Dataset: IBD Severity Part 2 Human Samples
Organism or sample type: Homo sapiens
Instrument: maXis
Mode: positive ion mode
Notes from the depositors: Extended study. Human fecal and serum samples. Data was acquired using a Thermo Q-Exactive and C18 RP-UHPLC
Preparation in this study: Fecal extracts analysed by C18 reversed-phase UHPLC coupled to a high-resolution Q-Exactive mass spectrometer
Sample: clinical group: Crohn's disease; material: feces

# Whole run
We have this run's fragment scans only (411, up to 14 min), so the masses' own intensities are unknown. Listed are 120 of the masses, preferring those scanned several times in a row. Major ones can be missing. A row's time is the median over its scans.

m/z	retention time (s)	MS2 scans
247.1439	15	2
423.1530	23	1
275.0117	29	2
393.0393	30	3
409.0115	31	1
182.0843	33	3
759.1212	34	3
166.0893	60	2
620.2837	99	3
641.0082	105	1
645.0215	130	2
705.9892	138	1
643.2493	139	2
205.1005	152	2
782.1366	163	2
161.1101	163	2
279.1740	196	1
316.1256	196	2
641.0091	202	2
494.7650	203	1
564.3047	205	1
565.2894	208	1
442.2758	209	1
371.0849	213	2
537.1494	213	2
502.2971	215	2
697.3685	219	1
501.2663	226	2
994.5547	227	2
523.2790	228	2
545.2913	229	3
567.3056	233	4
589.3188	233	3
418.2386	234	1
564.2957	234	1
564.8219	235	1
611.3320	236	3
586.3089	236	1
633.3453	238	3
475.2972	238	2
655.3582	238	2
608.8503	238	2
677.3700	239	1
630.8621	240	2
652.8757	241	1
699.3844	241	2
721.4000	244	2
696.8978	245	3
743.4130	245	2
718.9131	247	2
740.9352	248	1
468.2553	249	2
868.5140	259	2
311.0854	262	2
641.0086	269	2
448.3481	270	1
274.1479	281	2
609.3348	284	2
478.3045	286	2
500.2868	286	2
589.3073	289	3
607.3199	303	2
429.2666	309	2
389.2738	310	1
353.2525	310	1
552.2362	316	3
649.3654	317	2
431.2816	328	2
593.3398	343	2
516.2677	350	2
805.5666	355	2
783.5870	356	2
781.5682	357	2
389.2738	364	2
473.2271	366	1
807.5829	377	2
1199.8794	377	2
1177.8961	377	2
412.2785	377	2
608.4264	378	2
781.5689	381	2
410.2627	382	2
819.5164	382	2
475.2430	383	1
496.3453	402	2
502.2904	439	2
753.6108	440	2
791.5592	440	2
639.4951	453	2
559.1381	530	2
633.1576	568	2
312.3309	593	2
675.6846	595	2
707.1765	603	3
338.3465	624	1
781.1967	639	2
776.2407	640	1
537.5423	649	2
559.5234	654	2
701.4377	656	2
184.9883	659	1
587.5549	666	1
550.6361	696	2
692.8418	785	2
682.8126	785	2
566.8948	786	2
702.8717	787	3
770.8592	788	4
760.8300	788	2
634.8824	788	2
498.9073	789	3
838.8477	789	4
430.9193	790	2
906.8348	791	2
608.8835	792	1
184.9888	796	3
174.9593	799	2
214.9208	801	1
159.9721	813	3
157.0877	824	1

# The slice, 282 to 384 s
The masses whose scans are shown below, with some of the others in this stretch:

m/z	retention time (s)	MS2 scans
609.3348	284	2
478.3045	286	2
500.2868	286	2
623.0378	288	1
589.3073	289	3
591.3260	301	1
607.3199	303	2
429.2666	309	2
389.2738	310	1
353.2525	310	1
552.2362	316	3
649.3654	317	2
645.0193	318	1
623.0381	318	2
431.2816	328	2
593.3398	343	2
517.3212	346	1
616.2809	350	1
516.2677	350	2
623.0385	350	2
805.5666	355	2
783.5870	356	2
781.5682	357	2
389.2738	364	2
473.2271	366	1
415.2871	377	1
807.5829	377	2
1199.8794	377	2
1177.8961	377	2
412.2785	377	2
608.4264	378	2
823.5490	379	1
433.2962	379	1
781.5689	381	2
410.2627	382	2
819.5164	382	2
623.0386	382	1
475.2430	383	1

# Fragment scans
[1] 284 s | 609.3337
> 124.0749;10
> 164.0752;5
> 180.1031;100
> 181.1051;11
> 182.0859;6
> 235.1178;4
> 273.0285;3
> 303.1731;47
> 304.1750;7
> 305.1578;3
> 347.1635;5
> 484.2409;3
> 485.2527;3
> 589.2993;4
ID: Likely formula C33H44N4O7 ([M+H]+, ion C33H45N4O7+). Class: Tetrapyrroles and derivatives.
Peak formulas, by exact mass:
  m/z 124.0749 C7H10NO+
  m/z 180.1031 C10H14NO2+
  m/z 303.1731 C22H23O+
  m/z 347.1635 C23H23O3+

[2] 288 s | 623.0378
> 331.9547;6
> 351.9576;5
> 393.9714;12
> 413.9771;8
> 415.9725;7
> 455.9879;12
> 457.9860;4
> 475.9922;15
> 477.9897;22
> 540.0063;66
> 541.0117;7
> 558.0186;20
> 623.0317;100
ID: Reads as inorganic or metal-containing ion. This scan alone may not settle the call.

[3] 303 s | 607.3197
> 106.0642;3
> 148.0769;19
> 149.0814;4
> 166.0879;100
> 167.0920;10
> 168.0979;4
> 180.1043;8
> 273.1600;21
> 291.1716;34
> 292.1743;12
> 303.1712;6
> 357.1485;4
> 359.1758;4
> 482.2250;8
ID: Likely formula C33H42N4O7 ([M+H]+, ion C33H43N4O7+). Some main peaks are unassigned, so the spectrum may be mixed.

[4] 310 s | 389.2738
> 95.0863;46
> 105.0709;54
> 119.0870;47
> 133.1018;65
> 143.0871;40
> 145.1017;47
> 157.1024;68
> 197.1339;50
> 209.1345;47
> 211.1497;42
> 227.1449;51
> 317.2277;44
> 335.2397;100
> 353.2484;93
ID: Ion formula probably C24H37O4+. This scan alone may not settle the call.

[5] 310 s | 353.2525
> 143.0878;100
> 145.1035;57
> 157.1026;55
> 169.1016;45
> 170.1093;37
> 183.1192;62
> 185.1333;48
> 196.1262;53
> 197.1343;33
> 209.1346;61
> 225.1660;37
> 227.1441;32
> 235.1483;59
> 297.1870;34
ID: Ion formula C24H33O2+; adduct and structure open.

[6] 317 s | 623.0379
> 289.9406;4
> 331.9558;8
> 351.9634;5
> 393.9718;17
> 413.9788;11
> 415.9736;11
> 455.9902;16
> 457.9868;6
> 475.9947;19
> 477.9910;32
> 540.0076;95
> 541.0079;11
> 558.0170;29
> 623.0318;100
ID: Reads as inorganic or metal-containing ion. This scan alone may not settle the call.

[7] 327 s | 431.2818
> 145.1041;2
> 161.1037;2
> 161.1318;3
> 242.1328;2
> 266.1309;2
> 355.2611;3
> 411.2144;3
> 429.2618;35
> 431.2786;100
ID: Ion formula probably C24H40NaO5+. Another ion of the same compound would help confirm this.

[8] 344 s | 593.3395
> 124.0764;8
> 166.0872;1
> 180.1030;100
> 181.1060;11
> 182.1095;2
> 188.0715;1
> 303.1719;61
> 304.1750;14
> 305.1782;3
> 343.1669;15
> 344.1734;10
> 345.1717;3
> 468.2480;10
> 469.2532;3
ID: Tentatively Urobilinogen, CCC1=C(C)C(Cc2[nH]c(Cc3[nH]c(CC4NC(=O)C(C)=C4CC)c(C)c3CCC(=O)O)c(CCC(=O)O)c2C)NC1=O (C33H44N4O6, [M+H]+). Class: Tetrapyrroles and derivatives. This scan alone may not settle the call.
Peak formulas, by exact mass:
  m/z 124.0764 C7H10NO+
  m/z 180.1030 C10H14NO2+
  m/z 344.1734 C22H22N3O+
Ranked candidates for C33H44N4O6 [M+H]+:
  0.50 Urobilinogen, CCC1=C(C)C(Cc2[nH]c(Cc3[nH]c(CC4NC(=O)C(C)=C4CC)c(C)c3CCC(=O)O)c(CCC(=O)O)c2C)NC1=O
  0.05 CCC1=C(C)C(Cc2[nH]c(Cc3[nH]c(CC4NC(=O)C(CC)=C4C)c(C)c3CCC(=O)O)c(CCC(=O)O)c2C)NC1=O
  0.45 something else

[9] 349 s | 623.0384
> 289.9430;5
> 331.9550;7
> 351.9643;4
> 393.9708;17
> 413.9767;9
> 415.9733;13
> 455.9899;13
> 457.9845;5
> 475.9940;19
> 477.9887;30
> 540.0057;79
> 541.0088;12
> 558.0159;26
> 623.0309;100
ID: Reads as inorganic or metal-containing ion. This scan alone may not settle the call.

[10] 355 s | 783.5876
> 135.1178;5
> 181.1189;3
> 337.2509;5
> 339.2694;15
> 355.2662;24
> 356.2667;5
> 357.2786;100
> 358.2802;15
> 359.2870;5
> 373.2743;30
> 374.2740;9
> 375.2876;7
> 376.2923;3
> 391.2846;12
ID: Tentatively CC(CCC(=O)O)C1CCC2C3C(O)CC4CC(OC(=O)CCC(C)C5CCC6C7C(O)CC8CC(O)CCC8(C)C7CC(O)C56C)CCC4(C)C3CCC12C or a related isomer (C48H78O8, [M+H]+).
Peak formulas, by exact mass:
  m/z 135.1178 C10H15+
  m/z 337.2509 C24H33O+
  m/z 339.2694 C24H35O+
  m/z 357.2786 C24H37O2+
  m/z 373.2743 C24H37O3+
  m/z 375.2876 C24H39O3+
  m/z 391.2846 C24H39O4+
Ranked candidates for C48H78O8 [M+H]+:
  0.38 CC(CCC(=O)O)C1CCC2C3C(O)CC4CC(OC(=O)CCC(C)C5CCC6C7C(O)CC8CC(O)CCC8(C)C7CC(O)C56C)CCC4(C)C3CCC12C
  0.10 CC(CCC(=O)OC1CCC2(C)C(C1)CC(O)C1C2CC(O)C2(C)C(C(C)CCC(=O)O)CCC12)C1CCC2C3CCC4CC(O)CCC4(C)C3CC(O)C12C
  0.07 CC(CCC(=O)OC1CCC2(C)C(C1)CC(O)C1C2CC(O)C2(C)C(C(C)CCC(=O)O)CCC12)C1CCC2C3C(O)CC4CC(O)CCC4(C)C3CCC12C
  0.45 something else

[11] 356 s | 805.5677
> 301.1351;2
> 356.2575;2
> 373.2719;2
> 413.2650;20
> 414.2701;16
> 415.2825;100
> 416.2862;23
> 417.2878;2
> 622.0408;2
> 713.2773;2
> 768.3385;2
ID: Elutes with scan 10, and the two masses fit one molecule, C48H78O8, as [M+H]+ there and [M+Na]+ here. So this ion is probably C48H78NaO8+.
Ranked candidates for C48H78O8 [M+Na]+:
  0.13 CC(CCC(=O)OC1CCC2(C)C(C1)CC(O)C1C2CC(O)C2(C)C(C(C)CCC(=O)O)CCC12)C1CCC2C3CCC4CC(O)CCC4(C)C3CC(O)C12C
  0.11 CC(CCC(=O)OC1CCC2(C)C(C1)CC(O)C1C2CC(O)C2(C)C(C(C)CCC(=O)O)CCC12)C1CCC2C3C(O)CC4CC(O)CCC4(C)C3CCC12C
  0.76 something else

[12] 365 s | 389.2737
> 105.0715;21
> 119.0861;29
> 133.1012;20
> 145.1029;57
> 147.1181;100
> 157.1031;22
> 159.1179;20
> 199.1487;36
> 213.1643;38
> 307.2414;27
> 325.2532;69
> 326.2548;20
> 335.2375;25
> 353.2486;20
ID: Ion formula C24H37O4+; adduct and structure open. Class: Steroids and steroid derivatives.
Peak formulas, by exact mass:
  m/z 119.0861 C9H11+
  m/z 133.1012 C10H13+
  m/z 199.1487 C15H19+
  m/z 213.1643 C16H21+
  m/z 307.2414 C23H31+
  m/z 325.2532 C23H33O+ loss of CH2O2 + H2O
  m/z 335.2375 C24H31O+ loss of 3 H2O
  m/z 353.2486 C24H33O2+ loss of 2 H2O

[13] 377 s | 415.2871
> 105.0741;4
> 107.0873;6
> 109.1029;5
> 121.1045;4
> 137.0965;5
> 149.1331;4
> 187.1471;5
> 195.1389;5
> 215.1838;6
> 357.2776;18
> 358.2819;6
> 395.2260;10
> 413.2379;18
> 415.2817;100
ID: Ion formula C24H40NaO4+; adduct and structure open. This scan alone may not settle the call.

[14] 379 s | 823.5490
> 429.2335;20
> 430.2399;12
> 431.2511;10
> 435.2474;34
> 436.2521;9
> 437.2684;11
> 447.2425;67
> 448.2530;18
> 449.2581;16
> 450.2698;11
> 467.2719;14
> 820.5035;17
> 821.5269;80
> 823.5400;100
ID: Ion formula probably C48H80KO8+. Another ion of the same compound would help confirm this.
Peak formulas, by exact mass:
  m/z 429.2335 C24H38KO4+
  m/z 447.2425 C31H36K+
  m/z 449.2581 C31H38K+
  m/z 823.5400 C48H80KO8+ (precursor)

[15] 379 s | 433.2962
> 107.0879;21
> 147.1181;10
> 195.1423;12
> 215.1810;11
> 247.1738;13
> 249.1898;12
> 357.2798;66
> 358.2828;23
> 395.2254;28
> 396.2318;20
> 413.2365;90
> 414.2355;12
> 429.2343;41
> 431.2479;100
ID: Ion formula probably C24H42NaO5+. Another ion of the same compound would help confirm this. Some main peaks are unassigned, so the spectrum may be mixed.

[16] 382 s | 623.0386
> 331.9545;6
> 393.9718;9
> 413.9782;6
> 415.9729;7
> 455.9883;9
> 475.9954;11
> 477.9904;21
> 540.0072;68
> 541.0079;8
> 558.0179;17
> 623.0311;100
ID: Reads as inorganic or metal-containing ion. This scan alone may not settle the call.

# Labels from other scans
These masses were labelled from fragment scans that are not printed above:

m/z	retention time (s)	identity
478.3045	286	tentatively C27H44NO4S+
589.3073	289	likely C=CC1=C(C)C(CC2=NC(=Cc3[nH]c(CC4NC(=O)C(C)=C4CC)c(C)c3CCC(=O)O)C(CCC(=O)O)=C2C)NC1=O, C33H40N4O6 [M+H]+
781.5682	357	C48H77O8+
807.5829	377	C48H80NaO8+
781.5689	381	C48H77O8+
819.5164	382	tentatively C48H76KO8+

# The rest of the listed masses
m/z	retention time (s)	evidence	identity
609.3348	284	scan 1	probably C33H44N4O7 [M+H]+
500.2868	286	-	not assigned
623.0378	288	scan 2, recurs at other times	probably an inorganic or metal-containing ion (perhaps background, or a peak's tail)
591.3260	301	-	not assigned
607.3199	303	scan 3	probably C33H42N4O7 [M+H]+ (the spectrum may be mixed)
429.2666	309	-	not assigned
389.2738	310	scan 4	tentatively C24H37O4+
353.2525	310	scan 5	probably C24H33O2+
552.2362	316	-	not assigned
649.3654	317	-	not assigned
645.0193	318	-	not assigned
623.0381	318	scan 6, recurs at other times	probably an inorganic or metal-containing ion (perhaps background, or a peak's tail)
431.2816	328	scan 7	tentatively C24H40NaO5+
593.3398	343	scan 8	tentatively Urobilinogen, C33H44N4O6 [M+H]+
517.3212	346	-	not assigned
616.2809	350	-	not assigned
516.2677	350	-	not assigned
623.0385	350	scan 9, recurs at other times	probably an inorganic or metal-containing ion (perhaps background, or a peak's tail)
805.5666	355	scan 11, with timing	probably [M+Na]+ of the molecule that gives 783.5870 (C48H78O8)
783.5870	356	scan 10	tentatively CC(CCC(=O)O)C1CCC2C3C(O)CC4CC(OC(=O)CCC(C)C5CCC6C7C(O)CC8CC(O)CCC8(C)C7CC(O)C56C)CCC4(C)C3CCC12C or an isomer, C48H78O8 [M+H]+
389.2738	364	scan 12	C24H37O4+
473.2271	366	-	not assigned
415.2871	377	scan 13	probably C24H40NaO4+
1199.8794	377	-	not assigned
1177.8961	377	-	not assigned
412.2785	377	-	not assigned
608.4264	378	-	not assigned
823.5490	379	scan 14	tentatively C48H80KO8+
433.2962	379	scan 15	tentatively C24H42NaO5+ (the spectrum may be mixed)
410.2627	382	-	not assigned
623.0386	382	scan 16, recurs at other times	probably an inorganic or metal-containing ion (perhaps background, or a peak's tail)
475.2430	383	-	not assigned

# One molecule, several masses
- At 356 s, 2 masses probably come from one molecule, tentatively CC(CCC(=O)O)C1CCC2C3C(O)CC4CC(OC(=O)CCC(C)C5CCC6C7C(O)CC8CC(O)CCC8(C)C7CC(O)C56C)CCC4(C)C3CCC12C or an isomer (C48H78O8): 783.5870 [M+H]+ and 805.5666 [M+Na]+.